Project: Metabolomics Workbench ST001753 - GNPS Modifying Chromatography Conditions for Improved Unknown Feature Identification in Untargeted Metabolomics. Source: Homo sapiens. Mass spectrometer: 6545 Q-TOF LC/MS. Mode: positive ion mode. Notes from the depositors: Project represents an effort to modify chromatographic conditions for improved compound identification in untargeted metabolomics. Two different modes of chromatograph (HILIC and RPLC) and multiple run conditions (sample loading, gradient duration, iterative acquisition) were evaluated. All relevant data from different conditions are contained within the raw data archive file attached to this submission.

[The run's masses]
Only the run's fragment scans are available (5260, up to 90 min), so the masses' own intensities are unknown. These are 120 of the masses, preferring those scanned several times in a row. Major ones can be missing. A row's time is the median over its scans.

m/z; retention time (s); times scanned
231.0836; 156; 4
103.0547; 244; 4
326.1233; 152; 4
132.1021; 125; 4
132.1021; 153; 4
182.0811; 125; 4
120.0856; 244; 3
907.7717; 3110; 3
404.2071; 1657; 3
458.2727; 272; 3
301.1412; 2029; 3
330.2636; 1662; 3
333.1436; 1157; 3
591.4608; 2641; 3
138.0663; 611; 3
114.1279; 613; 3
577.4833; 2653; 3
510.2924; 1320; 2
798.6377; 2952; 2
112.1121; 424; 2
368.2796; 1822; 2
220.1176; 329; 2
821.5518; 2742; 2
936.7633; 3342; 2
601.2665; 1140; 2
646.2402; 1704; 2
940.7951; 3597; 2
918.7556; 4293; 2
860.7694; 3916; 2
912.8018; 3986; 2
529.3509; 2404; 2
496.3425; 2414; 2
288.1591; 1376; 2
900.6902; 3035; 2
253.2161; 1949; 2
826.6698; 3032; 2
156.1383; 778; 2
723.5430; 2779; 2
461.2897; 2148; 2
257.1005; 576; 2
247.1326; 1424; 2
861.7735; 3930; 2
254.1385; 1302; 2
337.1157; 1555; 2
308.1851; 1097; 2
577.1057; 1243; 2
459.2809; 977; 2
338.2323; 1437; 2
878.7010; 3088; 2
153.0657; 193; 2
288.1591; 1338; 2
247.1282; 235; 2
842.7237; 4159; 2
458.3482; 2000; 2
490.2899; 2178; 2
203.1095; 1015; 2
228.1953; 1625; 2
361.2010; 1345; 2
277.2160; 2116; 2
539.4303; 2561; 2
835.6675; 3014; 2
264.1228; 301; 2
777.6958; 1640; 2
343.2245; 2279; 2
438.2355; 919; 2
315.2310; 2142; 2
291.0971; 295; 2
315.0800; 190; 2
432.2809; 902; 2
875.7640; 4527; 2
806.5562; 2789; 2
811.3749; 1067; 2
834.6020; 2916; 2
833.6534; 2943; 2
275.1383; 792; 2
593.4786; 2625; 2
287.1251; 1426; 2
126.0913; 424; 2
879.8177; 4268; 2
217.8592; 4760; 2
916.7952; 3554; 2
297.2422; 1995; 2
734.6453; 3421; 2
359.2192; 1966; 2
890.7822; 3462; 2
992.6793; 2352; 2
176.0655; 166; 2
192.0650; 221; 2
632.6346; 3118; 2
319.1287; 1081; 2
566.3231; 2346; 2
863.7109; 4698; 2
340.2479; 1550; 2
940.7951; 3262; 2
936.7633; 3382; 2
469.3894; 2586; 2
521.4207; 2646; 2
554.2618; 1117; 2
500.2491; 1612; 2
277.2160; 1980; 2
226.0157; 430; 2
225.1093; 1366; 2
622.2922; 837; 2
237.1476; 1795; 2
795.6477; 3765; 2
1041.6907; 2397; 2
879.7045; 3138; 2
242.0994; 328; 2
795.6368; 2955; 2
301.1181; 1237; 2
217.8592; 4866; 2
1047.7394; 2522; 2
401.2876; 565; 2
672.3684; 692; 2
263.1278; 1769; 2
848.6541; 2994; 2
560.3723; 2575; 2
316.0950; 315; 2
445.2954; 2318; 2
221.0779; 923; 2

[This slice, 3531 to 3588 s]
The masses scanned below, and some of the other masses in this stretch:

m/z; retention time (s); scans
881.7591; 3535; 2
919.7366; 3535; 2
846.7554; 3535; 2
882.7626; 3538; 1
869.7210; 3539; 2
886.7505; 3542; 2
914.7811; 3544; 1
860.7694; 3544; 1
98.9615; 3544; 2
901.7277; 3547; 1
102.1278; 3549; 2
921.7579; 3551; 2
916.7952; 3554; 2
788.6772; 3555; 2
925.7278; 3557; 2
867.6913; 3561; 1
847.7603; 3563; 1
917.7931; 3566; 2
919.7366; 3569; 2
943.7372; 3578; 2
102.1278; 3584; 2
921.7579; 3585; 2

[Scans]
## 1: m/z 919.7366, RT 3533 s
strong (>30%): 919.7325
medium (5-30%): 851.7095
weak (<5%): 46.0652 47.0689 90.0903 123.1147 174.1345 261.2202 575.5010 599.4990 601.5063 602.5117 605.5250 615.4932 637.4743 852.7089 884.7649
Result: Fragments with one fitting formula: 174.1345 C6H16N5O+, 46.0652 C2H8N+.

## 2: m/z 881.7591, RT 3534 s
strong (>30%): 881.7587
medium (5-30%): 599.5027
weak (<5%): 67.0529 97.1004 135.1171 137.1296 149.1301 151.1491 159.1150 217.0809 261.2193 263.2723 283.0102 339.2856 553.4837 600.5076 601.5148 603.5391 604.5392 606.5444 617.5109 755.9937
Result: Tentative composition C57H101O6+.
Peaks: 881.7587: C57H101O6+ (precursor); 617.5109: C39H69O5+; 604.5392: C39H72O4+•; 601.5148: C39H69O4+; 599.5027: C39H67O4+; 553.4837: C34H65O5+; 263.2723: C19H35+; 135.1171: C10H15+; 97.1004: C7H13+

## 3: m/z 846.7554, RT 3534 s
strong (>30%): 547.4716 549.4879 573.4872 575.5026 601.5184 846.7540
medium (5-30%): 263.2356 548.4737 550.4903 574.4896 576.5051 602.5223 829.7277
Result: triacylglycerol; TG 50:3; C53H96O6; [M+NH4]+.
Peaks: 846.7540: C53H100NO6+ (precursor); 829.7277: C53H97O6+ (loss of NH3); 601.5184: C39H69O4+; 575.5026: C37H67O4+; 573.4872: C37H65O4+; 549.4879: C35H65O4+; 547.4716: C35H63O4+; 263.2356: C18H31O+

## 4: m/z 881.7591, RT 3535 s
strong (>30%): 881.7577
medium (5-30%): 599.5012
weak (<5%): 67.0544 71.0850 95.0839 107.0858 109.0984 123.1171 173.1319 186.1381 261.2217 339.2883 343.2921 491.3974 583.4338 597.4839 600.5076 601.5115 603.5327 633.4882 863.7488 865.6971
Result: Tentative composition C57H101O6+.
Peaks: 881.7577: C57H101O6+ (precursor); 863.7488: C57H99O5+ (loss of H2O); 603.5327: C39H71O4+; 599.5012: C39H67O4+; 597.4839: C39H65O4+; 583.4338: C37H59O5+; 339.2883: C21H39O3+; 261.2217: C18H29O+; 173.1319: C13H17+; 123.1171: C9H15+; 107.0858: C8H11+; 71.0850: C5H11+; 67.0544: C5H7+

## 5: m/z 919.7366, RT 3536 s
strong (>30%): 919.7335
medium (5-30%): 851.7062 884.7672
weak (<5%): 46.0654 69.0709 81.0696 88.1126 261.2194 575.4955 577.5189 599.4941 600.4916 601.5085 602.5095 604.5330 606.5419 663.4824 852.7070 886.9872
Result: Fragments with one fitting formula: 88.1126 C5H14N+, 46.0654 C2H8N+.

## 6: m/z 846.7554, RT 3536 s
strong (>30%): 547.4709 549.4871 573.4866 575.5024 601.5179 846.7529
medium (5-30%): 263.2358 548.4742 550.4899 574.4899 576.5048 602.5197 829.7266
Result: Level 3: TG 50:3 | C53H96O6 | [M+NH4]+.
Peaks: 846.7529: C53H100NO6+ (precursor); 829.7266: C53H97O6+ (loss of NH3); 601.5179: C39H69O4+; 575.5024: C37H67O4+; 573.4866: C37H65O4+; 549.4871: C35H65O4+; 547.4709: C35H63O4+; 263.2358: C18H31O+

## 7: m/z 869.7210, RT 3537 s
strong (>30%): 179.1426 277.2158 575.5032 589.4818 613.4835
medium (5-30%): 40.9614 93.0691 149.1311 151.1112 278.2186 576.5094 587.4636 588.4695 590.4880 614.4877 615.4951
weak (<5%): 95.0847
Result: Tentative composition C55H97O7+.
Peaks: 615.4951: C39H67O5+; 613.4835: C39H65O5+; 589.4818: C37H65O5+; 587.4636: C37H63O5+; 575.5032: C37H67O4+; 277.2158: C18H29O2+; 179.1426: C12H19O+; 151.1112: C10H15O+; 95.0847: C7H11+; 93.0691: C7H9+

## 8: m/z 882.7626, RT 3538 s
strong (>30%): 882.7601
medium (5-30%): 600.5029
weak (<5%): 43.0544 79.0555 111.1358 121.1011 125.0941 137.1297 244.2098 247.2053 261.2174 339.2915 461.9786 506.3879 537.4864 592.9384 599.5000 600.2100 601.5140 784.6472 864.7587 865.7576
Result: Composition C57H101O6+; not identified further. The selected precursor is its M+1 isotope peak.

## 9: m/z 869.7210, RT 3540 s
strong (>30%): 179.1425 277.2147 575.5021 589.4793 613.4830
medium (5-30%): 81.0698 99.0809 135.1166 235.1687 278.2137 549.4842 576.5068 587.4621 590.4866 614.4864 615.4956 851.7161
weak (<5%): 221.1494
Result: Tentative composition C55H97O7+.
Peaks: 615.4956: C39H67O5+; 613.4830: C39H65O5+; 589.4793: C37H65O5+; 575.5021: C37H67O4+; 549.4842: C35H65O4+; 277.2147: C18H29O2+; 235.1687: C15H23O2+; 179.1425: C12H19O+; 135.1166: C10H15+; 99.0809: C6H11O+; 81.0698: C6H9+

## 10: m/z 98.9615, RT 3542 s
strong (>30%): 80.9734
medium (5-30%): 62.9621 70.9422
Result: Reads as inorganic or metal-containing ion.

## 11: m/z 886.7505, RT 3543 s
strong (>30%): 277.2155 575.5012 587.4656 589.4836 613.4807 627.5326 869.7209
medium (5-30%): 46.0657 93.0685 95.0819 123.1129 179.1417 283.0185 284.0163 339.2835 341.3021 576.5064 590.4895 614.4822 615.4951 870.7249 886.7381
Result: Composition C55H100NO7+; not identified further.
Peaks: 886.7381: C55H100NO7+ (precursor); 869.7209: C55H97O7+ (loss of NH3); 627.5326: C41H71O4+; 615.4951: C39H67O5+; 613.4807: C39H65O5+; 589.4836: C37H65O5+; 587.4656: C37H63O5+; 575.5012: C37H67O4+; 277.2155: C18H29O2+; 179.1417: C12H19O+

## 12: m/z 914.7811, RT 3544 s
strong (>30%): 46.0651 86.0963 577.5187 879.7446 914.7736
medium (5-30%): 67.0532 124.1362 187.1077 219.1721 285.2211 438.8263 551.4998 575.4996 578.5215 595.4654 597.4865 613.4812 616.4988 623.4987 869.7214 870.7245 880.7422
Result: Tentative composition C57H104NO7+.
Peaks: 914.7736: C57H104NO7+ (precursor); 879.7446: C57H99O6+ (loss of H2O + NH3); 869.7214: C55H97O7+ (loss of C2H7N); 613.4812: C39H65O5+; 597.4865: C39H65O4+; 577.5187: C37H69O4+; 575.4996: C37H67O4+; 551.4998: C35H67O4+; 285.2211: C20H29O+; 67.0532: C5H7+

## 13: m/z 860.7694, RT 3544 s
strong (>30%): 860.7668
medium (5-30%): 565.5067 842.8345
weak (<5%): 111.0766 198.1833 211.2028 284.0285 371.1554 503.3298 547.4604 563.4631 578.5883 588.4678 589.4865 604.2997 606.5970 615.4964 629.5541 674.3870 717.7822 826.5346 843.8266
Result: Tentative composition C54H102NO6+.

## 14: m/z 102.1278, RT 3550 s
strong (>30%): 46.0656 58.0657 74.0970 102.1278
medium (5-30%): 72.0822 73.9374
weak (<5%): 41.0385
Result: Tentatively Triethylamine, CCN(CC)CC or a related isomer (C6H15N, [M+H]+).
Candidates for C6H15N [M+H]+, with the chance of each: Triethylamine, CCN(CC)CC, p=48%; something else, p=52%
Peaks: 102.1278: C6H16N+ (precursor); 74.0970: C4H12N+ (loss of C2H4); 58.0657: C3H8N+ (loss of C3H8); 46.0656: C2H8N+ (loss of C4H8); 41.0385: C3H5+

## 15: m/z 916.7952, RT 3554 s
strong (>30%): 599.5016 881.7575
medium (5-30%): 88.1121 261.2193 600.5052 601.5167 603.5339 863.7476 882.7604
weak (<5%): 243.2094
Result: Composition C57H106NO7+; not identified further. Likely class: Glycerolipids.
Peaks: 881.7575: C57H101O6+ (loss of H2O + NH3); 863.7476: C57H99O5+ (loss of 2 H2O + NH3); 603.5339: C39H71O4+; 601.5167: C39H69O4+; 599.5016: C39H67O4+; 243.2094: C18H27+

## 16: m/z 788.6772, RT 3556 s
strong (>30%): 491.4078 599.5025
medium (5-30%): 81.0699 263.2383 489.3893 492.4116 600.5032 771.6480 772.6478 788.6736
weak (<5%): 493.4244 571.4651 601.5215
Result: [M+NH4]+ of TG 46:4, C49H86O6 (rule-based lipid annotation).
Peaks: 788.6736: C49H90NO6+ (precursor); 771.6480: C49H87O6+ (loss of NH3); 599.5025: C39H67O4+; 493.4244: C31H57O4+; 491.4078: C31H55O4+; 81.0699: C6H9+

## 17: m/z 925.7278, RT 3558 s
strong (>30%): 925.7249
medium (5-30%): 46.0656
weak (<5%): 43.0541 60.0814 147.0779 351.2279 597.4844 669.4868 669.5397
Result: Fragments with one fitting formula: 60.0814 C3H10N+, 46.0656 C2H8N+.

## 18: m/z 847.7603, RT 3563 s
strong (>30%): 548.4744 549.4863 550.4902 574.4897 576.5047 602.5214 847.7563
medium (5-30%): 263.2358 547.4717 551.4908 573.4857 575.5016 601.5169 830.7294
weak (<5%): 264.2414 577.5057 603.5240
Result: Composition C53H100NO6+; not identified further. The selected precursor is its M+1 isotope peak.

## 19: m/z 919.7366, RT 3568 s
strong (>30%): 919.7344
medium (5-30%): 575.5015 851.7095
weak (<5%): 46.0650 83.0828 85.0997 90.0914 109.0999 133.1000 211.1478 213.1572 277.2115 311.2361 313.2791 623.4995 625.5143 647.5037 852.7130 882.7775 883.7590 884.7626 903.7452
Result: Fragments with one fitting formula: 90.0914 C4H12NO+, 46.0650 C2H8N+.

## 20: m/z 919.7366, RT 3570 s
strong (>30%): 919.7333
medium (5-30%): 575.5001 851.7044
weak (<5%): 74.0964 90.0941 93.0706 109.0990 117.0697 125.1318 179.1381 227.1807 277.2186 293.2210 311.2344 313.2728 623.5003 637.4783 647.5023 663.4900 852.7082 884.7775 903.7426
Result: Fragments with one fitting formula: 125.1318 C9H17+, 117.0697 C9H9+, 74.0964 C4H12N+.

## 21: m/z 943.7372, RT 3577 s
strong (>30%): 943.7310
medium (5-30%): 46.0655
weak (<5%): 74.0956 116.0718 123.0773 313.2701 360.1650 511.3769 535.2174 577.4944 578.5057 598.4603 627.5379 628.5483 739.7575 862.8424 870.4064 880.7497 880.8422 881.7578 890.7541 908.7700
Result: Fragments with one fitting formula: 74.0956 C4H12N+, 46.0655 C2H8N+.

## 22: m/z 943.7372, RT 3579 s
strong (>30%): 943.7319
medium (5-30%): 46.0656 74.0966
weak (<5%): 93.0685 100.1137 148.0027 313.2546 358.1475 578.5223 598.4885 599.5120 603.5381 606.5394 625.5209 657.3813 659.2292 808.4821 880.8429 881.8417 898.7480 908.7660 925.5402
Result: Fragments with one fitting formula: 74.0966 C4H12N+, 46.0656 C2H8N+.

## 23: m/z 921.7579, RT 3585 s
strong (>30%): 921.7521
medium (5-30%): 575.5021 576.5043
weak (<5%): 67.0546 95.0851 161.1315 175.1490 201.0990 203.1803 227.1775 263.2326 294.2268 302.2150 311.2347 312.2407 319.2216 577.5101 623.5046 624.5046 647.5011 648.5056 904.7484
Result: Fragments with one fitting formula: 161.1315 C12H17+, 95.0851 C7H11+, 67.0546 C5H7+.

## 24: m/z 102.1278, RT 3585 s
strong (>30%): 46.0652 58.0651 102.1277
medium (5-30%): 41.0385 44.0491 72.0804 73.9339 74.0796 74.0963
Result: Tentatively Triethylamine, CCN(CC)CC or a related isomer (C6H15N, [M+H]+).
Candidates for C6H15N [M+H]+, with the chance of each: Triethylamine, CCN(CC)CC, p=48%; something else, p=52%
Peaks: 102.1277: C6H16N+ (precursor); 74.0963: C4H12N+ (loss of C2H4); 72.0804: C4H10N+ (loss of C2H6); 58.0651: C3H8N+ (loss of C3H8); 46.0652: C2H8N+ (loss of C4H8); 44.0491: C2H6N+ (loss of C4H10); 41.0385: C3H5+

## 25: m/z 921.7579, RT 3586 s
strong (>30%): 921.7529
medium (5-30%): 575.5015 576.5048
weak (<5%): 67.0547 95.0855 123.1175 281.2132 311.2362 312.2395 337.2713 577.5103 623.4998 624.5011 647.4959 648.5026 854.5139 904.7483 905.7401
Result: Fragments with one fitting formula: 95.0855 C7H11+, 67.0547 C5H7+.

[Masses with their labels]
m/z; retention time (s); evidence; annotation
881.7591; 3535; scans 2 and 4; tentatively C57H101O6+
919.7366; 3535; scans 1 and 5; no label
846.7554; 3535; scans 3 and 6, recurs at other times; TG 50:3, C53H96O6 [M+NH4]+ (perhaps background, or a peak's tail)
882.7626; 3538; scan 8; perhaps an isotope peak of C57H101O6+
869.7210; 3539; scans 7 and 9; tentatively C55H97O7+
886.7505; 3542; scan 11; C55H100NO7+
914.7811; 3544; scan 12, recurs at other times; tentatively C57H104NO7+ (perhaps background, or a peak's tail)
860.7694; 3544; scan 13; tentatively C54H102NO6+
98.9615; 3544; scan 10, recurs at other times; probably an inorganic or metal-containing ion (perhaps background, or a peak's tail)
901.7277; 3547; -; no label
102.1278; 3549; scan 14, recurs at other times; tentatively Triethylamine or an isomer, C6H15N [M+H]+, usually a lab contaminant (perhaps background, or a peak's tail)
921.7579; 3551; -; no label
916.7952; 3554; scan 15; C57H106NO7+
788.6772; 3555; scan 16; TG 46:4, C49H86O6 [M+NH4]+
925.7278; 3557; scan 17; no label
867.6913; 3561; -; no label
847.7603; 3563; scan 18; perhaps an isotope peak of C53H100NO6+
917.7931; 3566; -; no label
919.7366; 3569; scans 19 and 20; no label
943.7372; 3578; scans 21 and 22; no label
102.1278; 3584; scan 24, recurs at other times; tentatively Triethylamine or an isomer, C6H15N [M+H]+, usually a lab contaminant (perhaps background, or a peak's tail)
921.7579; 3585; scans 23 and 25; no label